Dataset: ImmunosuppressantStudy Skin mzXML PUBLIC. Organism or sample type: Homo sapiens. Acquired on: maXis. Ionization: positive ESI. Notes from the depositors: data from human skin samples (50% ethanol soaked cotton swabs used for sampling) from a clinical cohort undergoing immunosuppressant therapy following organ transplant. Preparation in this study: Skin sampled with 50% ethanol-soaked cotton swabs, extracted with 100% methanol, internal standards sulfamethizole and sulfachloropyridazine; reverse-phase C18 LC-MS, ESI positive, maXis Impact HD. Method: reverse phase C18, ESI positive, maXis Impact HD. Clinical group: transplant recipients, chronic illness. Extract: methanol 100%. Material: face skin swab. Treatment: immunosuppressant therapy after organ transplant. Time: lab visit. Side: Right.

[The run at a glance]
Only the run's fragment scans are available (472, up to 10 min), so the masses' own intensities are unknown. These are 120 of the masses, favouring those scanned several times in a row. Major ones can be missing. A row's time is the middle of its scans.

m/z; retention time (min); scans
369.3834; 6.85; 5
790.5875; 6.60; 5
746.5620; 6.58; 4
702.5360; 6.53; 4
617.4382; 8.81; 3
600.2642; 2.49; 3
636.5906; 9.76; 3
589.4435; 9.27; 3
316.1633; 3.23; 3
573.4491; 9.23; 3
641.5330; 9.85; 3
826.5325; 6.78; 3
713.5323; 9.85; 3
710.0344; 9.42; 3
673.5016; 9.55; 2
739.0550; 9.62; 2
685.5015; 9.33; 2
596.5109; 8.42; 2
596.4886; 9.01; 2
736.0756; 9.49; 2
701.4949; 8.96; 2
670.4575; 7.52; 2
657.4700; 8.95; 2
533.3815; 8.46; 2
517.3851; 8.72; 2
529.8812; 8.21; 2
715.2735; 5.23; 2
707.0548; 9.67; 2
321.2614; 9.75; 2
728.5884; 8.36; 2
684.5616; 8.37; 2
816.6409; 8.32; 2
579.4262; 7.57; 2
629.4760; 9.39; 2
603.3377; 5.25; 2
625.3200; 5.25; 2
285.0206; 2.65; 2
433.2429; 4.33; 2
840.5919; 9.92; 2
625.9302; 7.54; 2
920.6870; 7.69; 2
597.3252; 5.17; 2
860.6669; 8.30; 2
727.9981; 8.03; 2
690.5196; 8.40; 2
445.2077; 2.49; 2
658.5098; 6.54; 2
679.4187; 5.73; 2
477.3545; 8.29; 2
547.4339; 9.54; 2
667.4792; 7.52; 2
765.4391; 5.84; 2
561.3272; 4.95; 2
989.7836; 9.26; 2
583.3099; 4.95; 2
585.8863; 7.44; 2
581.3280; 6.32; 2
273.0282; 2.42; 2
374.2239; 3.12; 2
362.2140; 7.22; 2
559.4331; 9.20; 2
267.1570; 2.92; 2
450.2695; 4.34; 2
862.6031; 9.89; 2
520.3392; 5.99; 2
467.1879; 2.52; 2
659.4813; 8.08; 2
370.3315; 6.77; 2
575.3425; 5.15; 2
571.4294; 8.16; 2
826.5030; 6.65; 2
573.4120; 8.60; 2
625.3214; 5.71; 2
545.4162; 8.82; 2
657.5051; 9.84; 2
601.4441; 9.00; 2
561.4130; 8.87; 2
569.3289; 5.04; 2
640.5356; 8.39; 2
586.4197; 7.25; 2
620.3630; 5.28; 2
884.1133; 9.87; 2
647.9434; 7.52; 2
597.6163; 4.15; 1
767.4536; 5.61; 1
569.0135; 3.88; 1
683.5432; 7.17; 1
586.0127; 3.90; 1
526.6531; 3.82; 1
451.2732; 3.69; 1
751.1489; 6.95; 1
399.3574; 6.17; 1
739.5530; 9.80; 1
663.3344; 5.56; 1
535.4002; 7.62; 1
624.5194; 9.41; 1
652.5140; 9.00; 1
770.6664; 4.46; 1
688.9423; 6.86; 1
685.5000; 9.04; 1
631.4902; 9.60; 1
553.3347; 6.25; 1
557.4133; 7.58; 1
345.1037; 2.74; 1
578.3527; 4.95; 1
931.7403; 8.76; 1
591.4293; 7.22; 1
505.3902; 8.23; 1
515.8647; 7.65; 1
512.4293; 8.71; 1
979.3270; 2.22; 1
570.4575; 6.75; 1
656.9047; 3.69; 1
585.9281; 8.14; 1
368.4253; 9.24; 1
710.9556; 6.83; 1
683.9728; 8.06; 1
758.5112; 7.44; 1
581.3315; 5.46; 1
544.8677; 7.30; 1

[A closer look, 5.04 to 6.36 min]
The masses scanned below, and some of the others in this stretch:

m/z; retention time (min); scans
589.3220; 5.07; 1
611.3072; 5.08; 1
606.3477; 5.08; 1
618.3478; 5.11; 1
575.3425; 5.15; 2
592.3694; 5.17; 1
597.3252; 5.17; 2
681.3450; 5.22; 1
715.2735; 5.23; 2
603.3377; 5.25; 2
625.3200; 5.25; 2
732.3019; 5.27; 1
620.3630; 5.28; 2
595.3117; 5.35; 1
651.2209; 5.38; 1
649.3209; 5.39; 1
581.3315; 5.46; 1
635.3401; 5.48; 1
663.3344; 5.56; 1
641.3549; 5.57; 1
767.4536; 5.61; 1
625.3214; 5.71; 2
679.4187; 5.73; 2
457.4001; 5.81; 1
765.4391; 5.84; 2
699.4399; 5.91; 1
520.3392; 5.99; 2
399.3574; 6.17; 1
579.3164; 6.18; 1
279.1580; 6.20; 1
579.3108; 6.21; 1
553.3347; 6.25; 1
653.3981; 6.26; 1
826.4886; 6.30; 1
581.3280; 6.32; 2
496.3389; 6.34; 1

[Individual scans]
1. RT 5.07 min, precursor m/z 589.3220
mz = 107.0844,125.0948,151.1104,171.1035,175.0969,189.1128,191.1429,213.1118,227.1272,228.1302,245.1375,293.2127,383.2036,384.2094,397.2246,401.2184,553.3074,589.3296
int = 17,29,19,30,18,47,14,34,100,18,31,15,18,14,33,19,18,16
Ion formula probably C29H49O12+. This ion alone may not settle the call. Estimated probability 0.79.
Peak assignments: 175.0969 C8H15O4+ | 189.1128 C9H17O4+ | 191.1429 C13H19O+ | 213.1118 C11H17O4+ | 227.1272 C12H19O4+ | 245.1375 C12H21O5+ | 293.2127 C18H29O3+ | 397.2246 C21H33O7+ (C8H16O5 lost) | 401.2184 C20H33O8+ (C9H16O4 lost)

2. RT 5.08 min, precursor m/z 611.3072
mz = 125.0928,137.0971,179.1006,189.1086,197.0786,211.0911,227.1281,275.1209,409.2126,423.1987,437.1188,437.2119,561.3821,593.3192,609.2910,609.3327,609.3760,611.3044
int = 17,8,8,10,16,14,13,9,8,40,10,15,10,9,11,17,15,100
Ion formula probably C29H48NaO12+. A better scan would help confirm this.

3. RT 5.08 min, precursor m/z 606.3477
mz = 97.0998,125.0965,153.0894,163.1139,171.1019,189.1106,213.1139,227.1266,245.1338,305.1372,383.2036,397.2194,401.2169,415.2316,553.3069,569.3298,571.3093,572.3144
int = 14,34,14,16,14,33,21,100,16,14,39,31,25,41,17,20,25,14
Ion formula C29H52NO12+; adduct and structure open. A better scan would help confirm this. Estimated probability 0.96.
Peak assignments: 125.0965 C8H13O+ | 171.1019 C9H15O3+ | 213.1139 C14H15NO+• | 227.1266 C12H19O4+ | 245.1338 C19H17+ | 305.1372 C17H21O5+ | 401.2169 C20H33O8+ | 415.2316 C21H35O8+ (C8H17NO4 lost) | 571.3093 C29H47O11+ (H2O + NH3 lost)

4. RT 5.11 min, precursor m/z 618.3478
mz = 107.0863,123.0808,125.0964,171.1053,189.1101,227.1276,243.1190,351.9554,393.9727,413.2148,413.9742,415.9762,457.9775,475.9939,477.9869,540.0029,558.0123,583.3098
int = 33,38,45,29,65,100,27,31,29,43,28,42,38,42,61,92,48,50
Ion formula probably C30H52NO12+. Some main peaks are unassigned, so the spectrum may be mixed.

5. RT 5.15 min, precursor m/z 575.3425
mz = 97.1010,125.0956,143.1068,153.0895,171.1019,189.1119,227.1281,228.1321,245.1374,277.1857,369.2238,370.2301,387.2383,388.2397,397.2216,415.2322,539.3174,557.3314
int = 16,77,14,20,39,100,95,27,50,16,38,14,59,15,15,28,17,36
Ion formula probably C29H51O11+.
Peak assignments: 97.1010 C7H13+ | 125.0956 C8H13O+ | 143.1068 C8H15O2+ | 171.1019 C9H15O3+ | 189.1119 C9H17O4+ | 227.1281 C12H19O4+ | 245.1374 C12H21O5+ | 387.2383 C20H35O7+ (C9H16O4 lost) | 397.2216 C21H33O7+ (C8H18O4 lost) | 415.2322 C21H35O8+ (C8H16O3 lost) | 557.3314 C29H49O10+ (H2O lost)

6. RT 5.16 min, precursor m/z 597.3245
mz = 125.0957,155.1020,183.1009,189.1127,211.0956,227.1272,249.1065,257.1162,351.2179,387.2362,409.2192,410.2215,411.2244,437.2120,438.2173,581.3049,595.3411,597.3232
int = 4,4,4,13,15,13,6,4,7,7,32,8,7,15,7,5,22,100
Ion formula probably C29H50NaO11+.
Peak assignments: 125.0957 C8H13O+ | 183.1009 C10H15O3+ | 189.1127 C9H17O4+ | 211.0956 C11H15O4+ | 227.1272 C12H19O4+ | 351.2179 C20H31O5+ | 409.2192 C20H34NaO7+ (C9H16O4 lost) | 437.2120 C21H34NaO8+ (C8H16O3 lost) | 597.3232 C29H50NaO11+ (precursor)

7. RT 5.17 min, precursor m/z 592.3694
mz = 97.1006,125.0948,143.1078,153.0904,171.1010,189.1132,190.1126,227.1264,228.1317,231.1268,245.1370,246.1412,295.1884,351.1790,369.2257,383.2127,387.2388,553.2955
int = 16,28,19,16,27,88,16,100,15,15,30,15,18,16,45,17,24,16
Likely formula C29H50O11 ([M+NH4]+, ion C29H54NO11+). Estimated probability 0.88.
Peak assignments: 97.1006 C7H13+ | 143.1078 C8H15O2+ | 153.0904 C9H13O2+ | 171.1010 C9H15O3+ | 189.1132 C9H17O4+ | 227.1264 C12H19O4+ | 231.1268 C14H17NO2+• | 245.1370 C12H21O5+ | 369.2257 C20H33O6+ | 387.2388 C20H35O7+

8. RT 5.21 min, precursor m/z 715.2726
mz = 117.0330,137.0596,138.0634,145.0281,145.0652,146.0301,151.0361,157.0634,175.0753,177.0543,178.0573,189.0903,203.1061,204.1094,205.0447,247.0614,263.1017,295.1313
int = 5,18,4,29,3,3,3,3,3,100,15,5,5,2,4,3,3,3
Ion formula probably C40H43O12+. Estimated probability 0.88.
Peak assignments: 117.0330 C8H5O+ | 137.0596 C8H9O2+ | 145.0281 C9H5O2+ | 177.0543 C10H9O3+ | 189.0903 C12H13O2+ | 203.1061 C13H15O2+

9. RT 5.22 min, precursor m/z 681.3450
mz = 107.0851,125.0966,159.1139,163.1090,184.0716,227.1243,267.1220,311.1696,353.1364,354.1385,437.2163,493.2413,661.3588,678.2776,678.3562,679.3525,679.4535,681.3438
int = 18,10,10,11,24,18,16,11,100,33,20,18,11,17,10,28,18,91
Fragments with one fitting formula: 125.0966 C8H13O+, 107.0851 C8H11+.

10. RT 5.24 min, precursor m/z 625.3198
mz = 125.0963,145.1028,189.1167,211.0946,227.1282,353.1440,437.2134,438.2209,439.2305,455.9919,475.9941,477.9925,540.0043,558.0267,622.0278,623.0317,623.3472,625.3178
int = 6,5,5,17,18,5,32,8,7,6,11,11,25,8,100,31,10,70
Ion formula C30H50NaO12+; adduct and structure open. Some main peaks are unassigned, so the spectrum may be mixed.

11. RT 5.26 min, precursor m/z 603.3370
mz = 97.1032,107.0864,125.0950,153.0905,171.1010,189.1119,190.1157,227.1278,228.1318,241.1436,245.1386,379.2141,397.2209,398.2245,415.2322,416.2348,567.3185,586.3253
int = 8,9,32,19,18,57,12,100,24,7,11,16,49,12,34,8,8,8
Ion formula probably C30H51O12+.
Peak assignments: 107.0864 C8H11+ | 153.0905 C9H13O2+ | 171.1010 C9H15O3+ | 189.1119 C9H17O4+ | 227.1278 C12H19O4+ | 241.1436 C13H21O4+ | 245.1386 C12H21O5+ | 379.2141 C21H31O6+ | 397.2209 C21H33O7+ | 415.2322 C21H35O8+ (C9H16O4 lost) | 567.3185 C30H47O10+ (2 H2O lost)

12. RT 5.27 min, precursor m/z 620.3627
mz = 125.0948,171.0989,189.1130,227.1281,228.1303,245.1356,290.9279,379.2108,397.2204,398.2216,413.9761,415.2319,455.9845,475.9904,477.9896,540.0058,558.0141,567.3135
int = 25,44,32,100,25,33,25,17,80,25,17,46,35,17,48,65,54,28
Ion formula probably C30H54NO12+.

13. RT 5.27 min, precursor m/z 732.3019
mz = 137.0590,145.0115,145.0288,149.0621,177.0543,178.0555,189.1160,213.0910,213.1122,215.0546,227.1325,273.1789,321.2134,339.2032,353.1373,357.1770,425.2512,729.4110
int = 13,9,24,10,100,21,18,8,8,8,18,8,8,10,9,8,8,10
Likely formula C40H42O12 ([M+NH4]+, ion C40H46NO12+). A better scan would help confirm this. Estimated probability 0.79.
Structure candidates for C40H42O12 [M+NH4]+, most likely first: COc1cc(C=CC(=O)OCC(Cc2ccc(O)c(OC)c2)C(COC(=O)C=Cc2ccc(O)c(OC)c2)Cc2ccc(O)c(OC)c2)ccc1O 27% | COc1ccc(C=CC(=O)OCC(Cc2ccc(O)c(OC)c2)C(COC(=O)C=Cc2ccc(O)c(OC)c2)Cc2ccc(O)c(OC)c2)cc1O 16% | COc1cc(C=CC(=O)Oc2ccc(CC(CO)C(CO)Cc3ccc(OC(=O)C=Cc4ccc(O)c(OC)c4)c(OC)c3)cc2OC)ccc1O 4% | other 53%
Peak assignments: 137.0590 C8H9O2+ | 145.0288 C9H5O2+ | 177.0543 C10H9O3+ | 189.1160 C12H15NO+• | 213.0910 C14H13O2+ | 213.1122 C11H17O4+ | 215.0546 C9H11O6+ | 339.2032 C15H31O8+ | 353.1373 C21H21O5+ | 357.1770 C14H29O10+ | 425.2512 C23H37O7+

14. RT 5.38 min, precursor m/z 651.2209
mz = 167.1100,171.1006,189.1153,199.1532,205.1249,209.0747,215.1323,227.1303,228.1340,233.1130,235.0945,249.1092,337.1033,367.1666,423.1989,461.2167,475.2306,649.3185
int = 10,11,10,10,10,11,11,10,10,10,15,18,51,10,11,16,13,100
Ion formula C36H36NaO10+; adduct and structure open. A better scan would help confirm this.

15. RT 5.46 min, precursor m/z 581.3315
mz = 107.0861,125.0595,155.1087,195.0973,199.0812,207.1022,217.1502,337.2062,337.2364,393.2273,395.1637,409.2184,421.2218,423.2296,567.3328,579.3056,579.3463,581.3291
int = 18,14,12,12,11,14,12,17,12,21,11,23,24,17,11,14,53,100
Fragments with one fitting formula: 107.0861 C8H11+.

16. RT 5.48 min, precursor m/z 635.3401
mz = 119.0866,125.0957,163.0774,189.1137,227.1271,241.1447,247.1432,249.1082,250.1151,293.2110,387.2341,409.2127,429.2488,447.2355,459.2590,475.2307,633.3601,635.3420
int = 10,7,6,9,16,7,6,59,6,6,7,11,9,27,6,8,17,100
Fragments with one fitting formula: 119.0866 C9H11+.

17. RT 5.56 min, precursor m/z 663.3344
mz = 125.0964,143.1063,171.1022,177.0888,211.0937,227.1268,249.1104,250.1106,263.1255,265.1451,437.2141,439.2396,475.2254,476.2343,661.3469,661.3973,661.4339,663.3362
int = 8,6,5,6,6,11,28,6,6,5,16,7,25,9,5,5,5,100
Likely formula C33H52O12 ([M+Na]+, ion C33H52NaO12+). This ion alone may not settle the call. Estimated probability 0.83.
Peak assignments: 125.0964 C8H13O+ | 143.1063 C8H15O2+ | 171.1022 C9H15O3+ | 177.0888 C9H14NaO2+ | 211.0937 C9H16NaO4+ | 249.1104 C12H18NaO4+ | 263.1255 C13H20NaO4+ | 265.1451 C15H21O4+ | 437.2141 C21H34NaO8+ | 663.3362 C33H52NaO12+ (precursor)

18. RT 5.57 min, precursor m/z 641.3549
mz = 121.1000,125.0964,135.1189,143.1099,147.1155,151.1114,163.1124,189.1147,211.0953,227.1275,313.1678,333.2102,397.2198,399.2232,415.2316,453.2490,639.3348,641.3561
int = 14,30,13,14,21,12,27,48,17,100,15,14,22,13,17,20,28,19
Appears at about the same time as scan 17, and together they fit one molecule, C33H52O12, as [M+Na]+ there and [M+H]+ here. So this ion is probably C33H53O12+.
Peak assignments: 125.0964 C8H13O+ | 151.1114 C10H15O+ | 163.1124 C11H15O+ | 211.0953 C11H15O4+ | 227.1275 C12H19O4+ | 397.2198 C21H33O7+ | 399.2232 C17H35O10+ | 415.2316 C21H35O8+ | 453.2490 C24H37O8+ (C9H16O4 lost) | 641.3561 C33H53O12+ (precursor)

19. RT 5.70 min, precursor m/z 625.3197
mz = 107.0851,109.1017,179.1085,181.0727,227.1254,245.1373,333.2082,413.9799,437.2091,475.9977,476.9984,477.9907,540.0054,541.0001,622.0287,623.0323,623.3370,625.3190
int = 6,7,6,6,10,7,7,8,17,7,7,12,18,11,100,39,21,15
Ion formula probably C30H50NaO12+. A better scan would help confirm this. Some main peaks are unassigned, so the spectrum may be mixed.

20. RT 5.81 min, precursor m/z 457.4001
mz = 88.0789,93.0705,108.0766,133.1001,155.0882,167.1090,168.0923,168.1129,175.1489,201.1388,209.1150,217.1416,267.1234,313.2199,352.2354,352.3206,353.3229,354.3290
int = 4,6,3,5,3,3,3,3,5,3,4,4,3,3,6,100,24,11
Ion formula probably C26H53N2O4+. Estimated probability 0.55.
Peak assignments: 93.0705 C7H9+ | 175.1489 C13H19+ | 352.3206 C22H42NO2+ (C4H11NO2 lost)

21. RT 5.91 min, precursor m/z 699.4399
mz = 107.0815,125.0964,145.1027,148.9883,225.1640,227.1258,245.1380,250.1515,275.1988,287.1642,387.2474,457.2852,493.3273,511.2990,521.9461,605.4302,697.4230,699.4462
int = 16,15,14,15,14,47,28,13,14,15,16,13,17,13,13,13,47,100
Fragments with one fitting formula: 107.0815 C3H11N2O2+.

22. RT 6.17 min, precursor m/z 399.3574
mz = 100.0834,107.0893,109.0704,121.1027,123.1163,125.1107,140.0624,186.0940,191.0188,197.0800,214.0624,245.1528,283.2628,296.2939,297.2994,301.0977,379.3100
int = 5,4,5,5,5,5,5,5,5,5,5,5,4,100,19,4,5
Likely pendecamaine, CCCCCCCCCCCCCCCC(=O)NCCC[N+](C)(C)CC(=O)[O-] or a close isomer (C23H46N2O3, [M+H]+). A better scan would help confirm this. Estimated probability 0.78.
Peak assignments: 123.1163 C9H15+ | 283.2628 C18H35O2+ (C5H12N2O lost) | 296.2939 C19H38NO+ (C4H9NO2 lost)

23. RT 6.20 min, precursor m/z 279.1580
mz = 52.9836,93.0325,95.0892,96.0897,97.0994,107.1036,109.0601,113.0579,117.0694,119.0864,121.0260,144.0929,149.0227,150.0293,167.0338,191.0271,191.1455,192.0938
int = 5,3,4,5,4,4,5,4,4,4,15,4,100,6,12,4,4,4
Likely formula C16H22O4 ([M+H]+, ion C16H23O4+). Estimated probability 0.85. Likely class: Benzene and substituted derivatives.
Structure candidates for C16H22O4 [M+H]+, most likely first: Diisobutyl phthalate, CC(C)COC(=O)c1ccccc1C(=O)OCC(C)C 13% | Dibutyl phthalate, CCCCOC(=O)c1ccccc1C(=O)OCCCC 7% | 2-(6-methylheptan-3-yloxycarbonyl)benzoic acid, CCC(CCC(C)C)OC(=O)c1ccccc1C(=O)O 5% | Butyl isobutyl phthalate, CCCCOC(=O)c1ccccc1C(=O)OCC(C)C 5% | other 70%
Peak assignments: 149.0227 C8H5O3+ (C8H18O lost) | 167.0338 C8H7O4+ (C8H16 lost)

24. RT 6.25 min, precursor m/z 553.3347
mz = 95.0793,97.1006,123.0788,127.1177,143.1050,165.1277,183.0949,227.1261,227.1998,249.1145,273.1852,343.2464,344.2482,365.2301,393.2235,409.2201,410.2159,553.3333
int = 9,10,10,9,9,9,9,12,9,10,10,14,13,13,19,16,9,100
Ion formula probably C28H50NaO9+.
Peak assignments: 97.1006 C7H13+ | 123.0788 C6H12NaO+ | 165.1277 C11H17O+ | 227.1261 C10H20NaO4+ | 227.1998 C14H27O2+ | 273.1852 C18H25O2+ | 393.2235 C20H34NaO6+ (C8H16O3 lost) | 409.2201 C20H34NaO7+ (C8H16O2 lost) | 553.3333 C28H50NaO9+ (precursor)

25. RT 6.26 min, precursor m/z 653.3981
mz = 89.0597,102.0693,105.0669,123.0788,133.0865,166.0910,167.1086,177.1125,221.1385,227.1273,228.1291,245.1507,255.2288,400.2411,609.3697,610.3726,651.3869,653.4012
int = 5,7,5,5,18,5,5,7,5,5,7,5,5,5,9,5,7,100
Fragments with one fitting formula: 89.0597 C4H9O2+.

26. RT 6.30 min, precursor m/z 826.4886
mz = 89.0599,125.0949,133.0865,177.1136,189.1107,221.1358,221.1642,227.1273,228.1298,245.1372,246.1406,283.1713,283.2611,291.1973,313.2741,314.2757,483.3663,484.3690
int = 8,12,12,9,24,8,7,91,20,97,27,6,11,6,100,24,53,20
Fragments with one fitting formula: 89.0599 C4H9O2+.

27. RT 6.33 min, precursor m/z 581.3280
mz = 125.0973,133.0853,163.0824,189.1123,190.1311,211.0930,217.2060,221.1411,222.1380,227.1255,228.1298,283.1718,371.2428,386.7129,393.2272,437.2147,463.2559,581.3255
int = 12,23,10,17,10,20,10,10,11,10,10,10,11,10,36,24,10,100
Ion formula probably C29H50NaO10+. A better scan would help confirm this.

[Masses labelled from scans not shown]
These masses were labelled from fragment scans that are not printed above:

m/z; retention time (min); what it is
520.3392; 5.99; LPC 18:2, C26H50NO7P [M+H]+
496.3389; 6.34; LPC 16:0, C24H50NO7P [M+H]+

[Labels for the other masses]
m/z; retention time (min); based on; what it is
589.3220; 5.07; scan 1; tentatively C29H49O12+
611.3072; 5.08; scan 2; tentatively C29H48NaO12+
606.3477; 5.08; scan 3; probably C29H52NO12+
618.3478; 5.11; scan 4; tentatively C30H52NO12+ (the spectrum may be mixed)
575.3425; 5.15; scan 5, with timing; probably [M+H]+ of the molecule that gives 592.3694 (C29H50O11)
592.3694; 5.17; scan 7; probably C29H50O11 [M+NH4]+
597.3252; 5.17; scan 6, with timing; probably [M+Na]+ of the molecule that gives 592.3694 (C29H50O11)
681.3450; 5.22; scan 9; no label
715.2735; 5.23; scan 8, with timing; probably [M+H]+ of the molecule that gives 732.3019 (C40H42O12)
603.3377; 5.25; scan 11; tentatively C30H51O12+
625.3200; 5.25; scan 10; probably C30H50NaO12+ (the spectrum may be mixed)
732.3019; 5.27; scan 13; probably C40H42O12 [M+NH4]+
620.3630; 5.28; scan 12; tentatively C30H54NO12+
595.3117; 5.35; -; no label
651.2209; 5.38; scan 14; probably C36H36NaO10+
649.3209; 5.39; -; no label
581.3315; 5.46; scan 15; no label
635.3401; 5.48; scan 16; no label
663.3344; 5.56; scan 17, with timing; probably [M+Na]+ of the molecule that gives 641.3549 (C33H52O12)
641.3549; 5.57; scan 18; probably C33H52O12 [M+H]+
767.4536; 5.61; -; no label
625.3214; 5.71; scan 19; tentatively C30H50NaO12+ (the spectrum may be mixed)
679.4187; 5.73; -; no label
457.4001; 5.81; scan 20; tentatively C26H53N2O4+
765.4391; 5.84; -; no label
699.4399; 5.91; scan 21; no label
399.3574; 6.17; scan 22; likely pendecamaine or an isomer, C23H46N2O3 [M+H]+, usually a lab contaminant
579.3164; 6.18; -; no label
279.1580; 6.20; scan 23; probably C16H22O4 [M+H]+
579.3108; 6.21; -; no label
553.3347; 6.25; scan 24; tentatively C28H50NaO9+
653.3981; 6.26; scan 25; no label
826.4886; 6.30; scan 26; no label
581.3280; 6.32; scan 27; tentatively C29H50NaO10+

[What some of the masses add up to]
- At 5.17 min, 3 masses probably come from one molecule, C29H50O11: 592.3694 [M+NH4]+, 575.3425 [M+H]+ and 597.3252 [M+Na]+.
- At 5.27 min, 2 masses probably come from one molecule, C40H42O12: 732.3019 [M+NH4]+ and 715.2735 [M+H]+.
- At 5.57 min, 2 masses probably come from one molecule, C33H52O12: 641.3549 [M+H]+ and 663.3344 [M+Na]+.